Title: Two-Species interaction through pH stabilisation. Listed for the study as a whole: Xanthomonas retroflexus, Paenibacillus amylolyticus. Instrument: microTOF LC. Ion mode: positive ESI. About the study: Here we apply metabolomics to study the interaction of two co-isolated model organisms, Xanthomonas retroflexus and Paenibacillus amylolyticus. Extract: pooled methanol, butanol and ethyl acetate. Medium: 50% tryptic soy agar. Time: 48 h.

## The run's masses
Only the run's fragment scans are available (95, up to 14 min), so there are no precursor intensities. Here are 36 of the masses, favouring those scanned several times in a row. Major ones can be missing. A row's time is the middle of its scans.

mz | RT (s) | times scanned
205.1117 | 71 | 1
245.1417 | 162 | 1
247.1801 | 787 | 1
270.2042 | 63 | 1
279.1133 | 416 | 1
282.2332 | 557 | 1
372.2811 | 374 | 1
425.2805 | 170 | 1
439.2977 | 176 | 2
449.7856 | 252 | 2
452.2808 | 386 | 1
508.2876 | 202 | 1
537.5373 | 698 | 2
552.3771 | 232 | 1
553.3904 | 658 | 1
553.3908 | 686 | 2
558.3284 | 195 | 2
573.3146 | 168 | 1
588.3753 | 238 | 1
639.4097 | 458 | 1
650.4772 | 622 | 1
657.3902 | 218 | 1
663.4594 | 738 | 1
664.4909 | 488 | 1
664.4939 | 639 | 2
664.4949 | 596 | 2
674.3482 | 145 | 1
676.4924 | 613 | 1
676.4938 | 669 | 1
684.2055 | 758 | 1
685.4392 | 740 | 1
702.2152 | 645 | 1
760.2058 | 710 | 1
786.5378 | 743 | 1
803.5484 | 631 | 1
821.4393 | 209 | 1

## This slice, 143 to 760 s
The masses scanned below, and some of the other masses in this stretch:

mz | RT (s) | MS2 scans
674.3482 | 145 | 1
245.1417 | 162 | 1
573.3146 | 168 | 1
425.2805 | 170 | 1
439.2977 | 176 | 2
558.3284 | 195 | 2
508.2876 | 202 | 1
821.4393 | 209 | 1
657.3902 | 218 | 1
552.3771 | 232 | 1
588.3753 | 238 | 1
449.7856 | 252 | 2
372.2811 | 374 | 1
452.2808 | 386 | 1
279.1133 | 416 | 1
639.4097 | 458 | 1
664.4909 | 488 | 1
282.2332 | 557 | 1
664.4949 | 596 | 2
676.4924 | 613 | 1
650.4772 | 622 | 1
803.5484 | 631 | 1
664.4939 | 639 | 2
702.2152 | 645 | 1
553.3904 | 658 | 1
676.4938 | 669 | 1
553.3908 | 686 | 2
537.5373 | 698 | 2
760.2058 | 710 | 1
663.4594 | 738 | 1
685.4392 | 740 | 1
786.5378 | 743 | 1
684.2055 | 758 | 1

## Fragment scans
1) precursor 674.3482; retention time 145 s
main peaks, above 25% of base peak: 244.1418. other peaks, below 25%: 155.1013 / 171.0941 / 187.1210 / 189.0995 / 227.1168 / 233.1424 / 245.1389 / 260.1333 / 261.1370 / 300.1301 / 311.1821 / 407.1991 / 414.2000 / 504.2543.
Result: Ion C32H48N7O9+, likely [M+H]+ of C32H47N7O9; structure open. This scan alone may not settle the call.
Peaks: m/z 171.0941 C11H11N2+ | m/z 187.1210 C7H15N4O2+ | m/z 189.0995 C6H13N4O3+ | m/z 233.1424 C12H17N4O+ | m/z 244.1418 C9H18N5O3+
Ranked candidates for C32H47N7O9 [M+H]+: CC(N)C(=O)NC(C(=O)N1CCCC1C(=O)NC(Cc1ccc(O)cc1)C(=O)N1CCCC1C(=O)NC(CCC(N)=O)C(=O)O)C(C)C (0.33) | something else (0.67)

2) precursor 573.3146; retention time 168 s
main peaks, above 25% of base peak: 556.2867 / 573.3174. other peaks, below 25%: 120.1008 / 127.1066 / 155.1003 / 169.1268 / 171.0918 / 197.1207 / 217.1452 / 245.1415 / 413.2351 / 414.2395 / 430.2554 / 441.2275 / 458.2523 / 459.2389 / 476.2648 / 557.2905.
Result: Ion C27H41N8O6+, likely [M+H]+ of C27H40N8O6; structure open. This scan alone may not settle the call.
Peaks: m/z 171.0918 C11H11N2+ | m/z 459.2389 C22H31N6O5+ | m/z 476.2648 C22H34N7O5+ loss of C5H7NO | m/z 556.2867 C27H38N7O6+ loss of NH3 | m/z 573.3174 C27H41N8O6+ (precursor)
Ranked candidates for C27H40N8O6 [M+H]+: NC(N)=NCCCC(N)C(=O)NCC(=O)N1CCCC1C(=O)NC(Cc1ccccc1)C(=O)N1CCCC1C(=O)O (0.17) | something else (0.83)

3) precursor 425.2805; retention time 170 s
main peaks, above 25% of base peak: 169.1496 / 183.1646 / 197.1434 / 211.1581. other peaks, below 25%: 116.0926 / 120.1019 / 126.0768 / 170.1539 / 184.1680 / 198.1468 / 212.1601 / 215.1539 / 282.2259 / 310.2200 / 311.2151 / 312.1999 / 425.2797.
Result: Best ion formula, uncertain: C21H37N4O5+. This scan alone may not settle the call.
Peaks: m/z 120.1019 C5H14NO2+ | m/z 312.1999 C20H26NO2+ | m/z 425.2797 C21H37N4O5+ (precursor)
Ranked candidates for C21H36N4O5 [M+H]+: CC(C)CC(N)C(=O)N1CCCC1C(=O)NC(C(=O)N1CCCC1C(=O)O)C(C)C (in silico) (0.09) | CCC(C)C(N)C(=O)N1CCCC1C(=O)NC(C(=O)N1CCCC1C(=O)O)C(C)C (in silico) (0.03) | something else (0.88)

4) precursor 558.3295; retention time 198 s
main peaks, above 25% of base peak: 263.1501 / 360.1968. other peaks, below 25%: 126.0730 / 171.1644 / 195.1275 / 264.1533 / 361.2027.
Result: [M+H]+ of C29H43N5O6; probably CC(C)C(N)C(=O)NC(C(=O)N1CCCC1C(=O)N1CCCC1C(=O)NC(Cc1ccccc1)C(=O)O)C(C)C or a near isomer. This scan alone may not settle the call.
Peaks: m/z 360.1968 C19H26N3O4+

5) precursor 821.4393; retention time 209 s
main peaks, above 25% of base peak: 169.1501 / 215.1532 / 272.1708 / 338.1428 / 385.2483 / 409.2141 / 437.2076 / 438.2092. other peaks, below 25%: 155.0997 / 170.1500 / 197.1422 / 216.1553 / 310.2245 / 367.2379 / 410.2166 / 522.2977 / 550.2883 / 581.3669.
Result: Ion C38H61N8O12+, likely [M+H]+ of C38H60N8O12; structure open. This scan alone may not settle the call.
Ranked candidates for C38H60N8O12 [M+H]+: CC(C)CC(NC(=O)C(NC(=O)C1CCCN1C(=O)C(CCC(=O)O)NC(=O)C1CCC(=O)N1)C(C)C)C(=O)NCC(=O)N1CCCC1C(=O)NC(C(=O)O)C(C)C (in silico) (0.14) | something else (0.86)

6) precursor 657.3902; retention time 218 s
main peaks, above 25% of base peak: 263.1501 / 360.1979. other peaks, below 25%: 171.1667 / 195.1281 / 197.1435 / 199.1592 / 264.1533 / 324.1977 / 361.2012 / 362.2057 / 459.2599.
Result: [M+H]+ of C34H52N6O7; probably CC(C)C(N)C(=O)NC(C(=O)NC(C(=O)N1CCCC1C(=O)N1CCCC1C(=O)NC(Cc1ccccc1)C(=O)O)C(C)C)C(C)C or a near isomer.

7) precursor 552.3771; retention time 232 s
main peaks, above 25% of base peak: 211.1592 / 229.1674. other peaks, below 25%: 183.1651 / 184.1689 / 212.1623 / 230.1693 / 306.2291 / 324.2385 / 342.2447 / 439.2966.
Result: Ion C28H50N5O6+, likely [M+H]+ of C28H49N5O6; structure open. This scan alone may not settle the call.
Peaks: m/z 229.1674 C10H21N4O2+
Ranked candidates for C28H49N5O6 [M+H]+: CCC(C)C(N)C(=O)N1CCCC1C(=O)NC(C(=O)N1CCCC1C(=O)NC(C(=O)O)C(C)CC)C(C)CC (in silico) (0.13) | CC(C)CC(N)C(=O)N1CCCC1C(=O)NC(CC(C)C)C(=O)N1CCCC1C(=O)NC(CC(C)C)C(=O)O (0.04) | something else (0.83)

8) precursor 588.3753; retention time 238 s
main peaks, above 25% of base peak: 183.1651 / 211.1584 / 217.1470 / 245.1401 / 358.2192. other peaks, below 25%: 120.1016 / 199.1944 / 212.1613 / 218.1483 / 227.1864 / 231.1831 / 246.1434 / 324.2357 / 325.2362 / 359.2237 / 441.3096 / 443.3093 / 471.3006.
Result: Ion C31H50N5O6+, likely [M+H]+ of C31H49N5O6; structure open. This scan alone may not settle the call.
Peaks: m/z 120.1016 C5H14NO2+ | m/z 227.1864 C11H23N4O+ | m/z 231.1831 C10H23N4O2+ | m/z 324.2357 C22H30NO+ | m/z 471.3006 C26H39N4O4+
Ranked candidates for C31H49N5O6 [M+H]+: CCC(C)C(NC(=O)C(NC(=O)C1CCCN1C(=O)C(N)Cc1ccccc1)C(C)CC)C(=O)NC(C(=O)O)C(C)C (0.12) | CCC(C)C(NC(=O)C1CCCN1C(=O)C(N)Cc1ccccc1)C(=O)NC(CC(C)C)C(=O)NC(C(=O)O)C(C)C (0.03) | something else (0.85)

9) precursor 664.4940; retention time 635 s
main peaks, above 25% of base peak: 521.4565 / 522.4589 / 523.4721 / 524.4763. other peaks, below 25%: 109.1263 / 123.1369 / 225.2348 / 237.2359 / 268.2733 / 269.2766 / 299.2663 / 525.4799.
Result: The ion is C35H71NO8P+. This scan alone may not settle the call.
Peaks: m/z 523.4721 C33H63O4+

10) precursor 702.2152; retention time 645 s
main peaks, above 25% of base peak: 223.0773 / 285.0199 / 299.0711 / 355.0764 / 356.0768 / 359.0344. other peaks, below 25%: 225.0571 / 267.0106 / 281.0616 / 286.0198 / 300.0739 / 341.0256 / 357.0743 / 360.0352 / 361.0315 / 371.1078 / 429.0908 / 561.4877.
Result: Likely siloxane background ion. This scan alone may not settle the call.

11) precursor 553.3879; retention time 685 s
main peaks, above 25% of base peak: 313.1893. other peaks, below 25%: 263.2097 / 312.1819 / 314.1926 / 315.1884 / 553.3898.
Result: Best ion formula, uncertain: C30H58NaO5S+. This scan alone may not settle the call. Much of the strong signal is not assigned to this ion.

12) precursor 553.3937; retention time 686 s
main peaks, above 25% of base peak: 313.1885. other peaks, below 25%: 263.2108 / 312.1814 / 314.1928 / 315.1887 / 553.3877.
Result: Best ion formula, uncertain: C30H58NaO5S+. This scan alone may not settle the call.
Peaks: m/z 313.1885 C17H29O3S+ | m/z 553.3877 C30H58NaO5S+ (precursor)
Ranked candidates for C30H58O5S [M+Na]+: Didodecyl 3,3'-sulphinylbispropionate, CCCCCCCCCCCCOC(=O)CC[S+]([O-])CCC(=O)OCCCCCCCCCCCC (0.24) | something else (0.76)

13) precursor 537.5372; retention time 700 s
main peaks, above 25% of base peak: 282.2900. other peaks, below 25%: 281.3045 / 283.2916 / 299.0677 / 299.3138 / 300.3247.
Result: Tentatively N-[2-(hexadecanoylamino)ethyl]hexadecanamide, CCCCCCCCCCCCCCCC(=O)NCCNC(=O)CCCCCCCCCCCCCCC or a related isomer (C34H68N2O2, [M+H]+). This scan alone may not settle the call.

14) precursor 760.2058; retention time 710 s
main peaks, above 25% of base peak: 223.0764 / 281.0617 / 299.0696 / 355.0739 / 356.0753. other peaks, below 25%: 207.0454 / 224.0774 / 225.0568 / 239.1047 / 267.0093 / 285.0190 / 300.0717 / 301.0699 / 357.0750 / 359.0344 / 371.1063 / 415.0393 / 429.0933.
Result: Likely siloxane background ion. This scan alone may not settle the call.

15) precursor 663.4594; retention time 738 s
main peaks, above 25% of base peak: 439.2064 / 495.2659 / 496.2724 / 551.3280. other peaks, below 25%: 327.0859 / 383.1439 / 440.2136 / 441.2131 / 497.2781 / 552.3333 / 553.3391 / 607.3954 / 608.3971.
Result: Likely Tris(2,4-di-tert-butylphenyl)phosphate, CC(C)(C)c1ccc(OP(=O)(Oc2ccc(C(C)(C)C)cc2C(C)(C)C)Oc2ccc(C(C)(C)C)cc2C(C)(C)C)c(C(C)(C)C)c1 (C42H63O4P, [M+H]+).
Peaks: m/z 383.1439 C22H24O4P+ | m/z 439.2064 C26H32O4P+ | m/z 495.2659 C30H40O4P+ | m/z 551.3280 C34H48O4P+ | m/z 607.3954 C38H56O4P+ loss of C4H8
Ranked candidates for C42H63O4P [M+H]+: Tris(2,4-di-tert-butylphenyl)phosphate, CC(C)(C)c1ccc(OP(=O)(Oc2ccc(C(C)(C)C)cc2C(C)(C)C)Oc2ccc(C(C)(C)C)cc2C(C)(C)C)c(C(C)(C)C)c1 (0.84) | something else (0.16)

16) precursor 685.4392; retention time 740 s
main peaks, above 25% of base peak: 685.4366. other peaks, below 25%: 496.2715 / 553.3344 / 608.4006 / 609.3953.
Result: Appears at about the same time as scan 15, and together they fit one molecule, C42H63O4P, as [M+H]+ there and [M+Na]+ here. So this ion is probably C42H63NaO4P+.

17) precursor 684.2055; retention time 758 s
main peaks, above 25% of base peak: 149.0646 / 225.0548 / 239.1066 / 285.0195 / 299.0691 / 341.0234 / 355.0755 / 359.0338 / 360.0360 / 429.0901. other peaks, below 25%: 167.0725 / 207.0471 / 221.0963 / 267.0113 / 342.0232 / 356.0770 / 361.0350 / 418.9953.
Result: Likely siloxane background ion. This scan alone may not settle the call.

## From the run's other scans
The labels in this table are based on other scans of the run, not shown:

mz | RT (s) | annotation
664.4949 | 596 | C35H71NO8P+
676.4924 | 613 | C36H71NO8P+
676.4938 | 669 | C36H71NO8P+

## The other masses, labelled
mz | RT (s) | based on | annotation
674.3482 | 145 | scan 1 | probably C32H47N7O9 [M+H]+
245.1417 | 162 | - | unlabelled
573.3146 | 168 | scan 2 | probably C27H40N8O6 [M+H]+
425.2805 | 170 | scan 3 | tentatively C21H37N4O5+
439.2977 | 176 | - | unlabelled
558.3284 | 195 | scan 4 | likely CC(C)C(N)C(=O)NC(C(=O)N1CCCC1C(=O)N1CCCC1C(=O)NC(Cc1ccccc1)C(=O)O)C(C)C or an isomer, C29H43N5O6 [M+H]+
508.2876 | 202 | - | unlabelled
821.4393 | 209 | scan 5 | probably C38H60N8O12 [M+H]+
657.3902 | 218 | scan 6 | likely CC(C)C(N)C(=O)NC(C(=O)NC(C(=O)N1CCCC1C(=O)N1CCCC1C(=O)NC(Cc1ccccc1)C(=O)O)C(C)C)C(C)C or an isomer, C34H52N6O7 [M+H]+
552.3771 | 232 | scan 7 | probably C28H49N5O6 [M+H]+
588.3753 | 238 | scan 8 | probably C31H49N5O6 [M+H]+
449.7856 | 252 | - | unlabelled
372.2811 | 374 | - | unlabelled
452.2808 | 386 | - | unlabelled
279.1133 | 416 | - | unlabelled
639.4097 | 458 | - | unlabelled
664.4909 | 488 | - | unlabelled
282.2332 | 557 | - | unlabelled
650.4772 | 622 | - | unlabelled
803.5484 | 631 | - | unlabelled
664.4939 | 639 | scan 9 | probably C35H71NO8P+
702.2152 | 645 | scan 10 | probably a siloxane background ion
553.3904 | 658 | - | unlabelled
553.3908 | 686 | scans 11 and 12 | tentatively C30H58NaO5S+ (the spectrum may be mixed)
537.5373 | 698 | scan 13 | tentatively N-[2-(hexadecanoylamino)ethyl]hexadecanamide or an isomer, C34H68N2O2 [M+H]+, usually a lab contaminant
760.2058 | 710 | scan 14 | probably a siloxane background ion
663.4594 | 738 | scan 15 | likely Tris(2,4-di-tert-butylphenyl)phosphate, C42H63O4P [M+H]+, usually a lab contaminant
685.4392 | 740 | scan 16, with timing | probably [M+Na]+ of the molecule that gives 663.4594 (likely Tris(2,4-di-tert-butylphenyl)phosphate), usually a lab contaminant
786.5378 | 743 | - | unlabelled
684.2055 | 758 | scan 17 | probably a siloxane background ion

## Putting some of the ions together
- At 738 s, 2 masses probably come from one molecule, likely Tris(2,4-di-tert-butylphenyl)phosphate (C42H63O4P), usually a lab contaminant: 663.4594 [M+H]+ and 685.4392 [M+Na]+.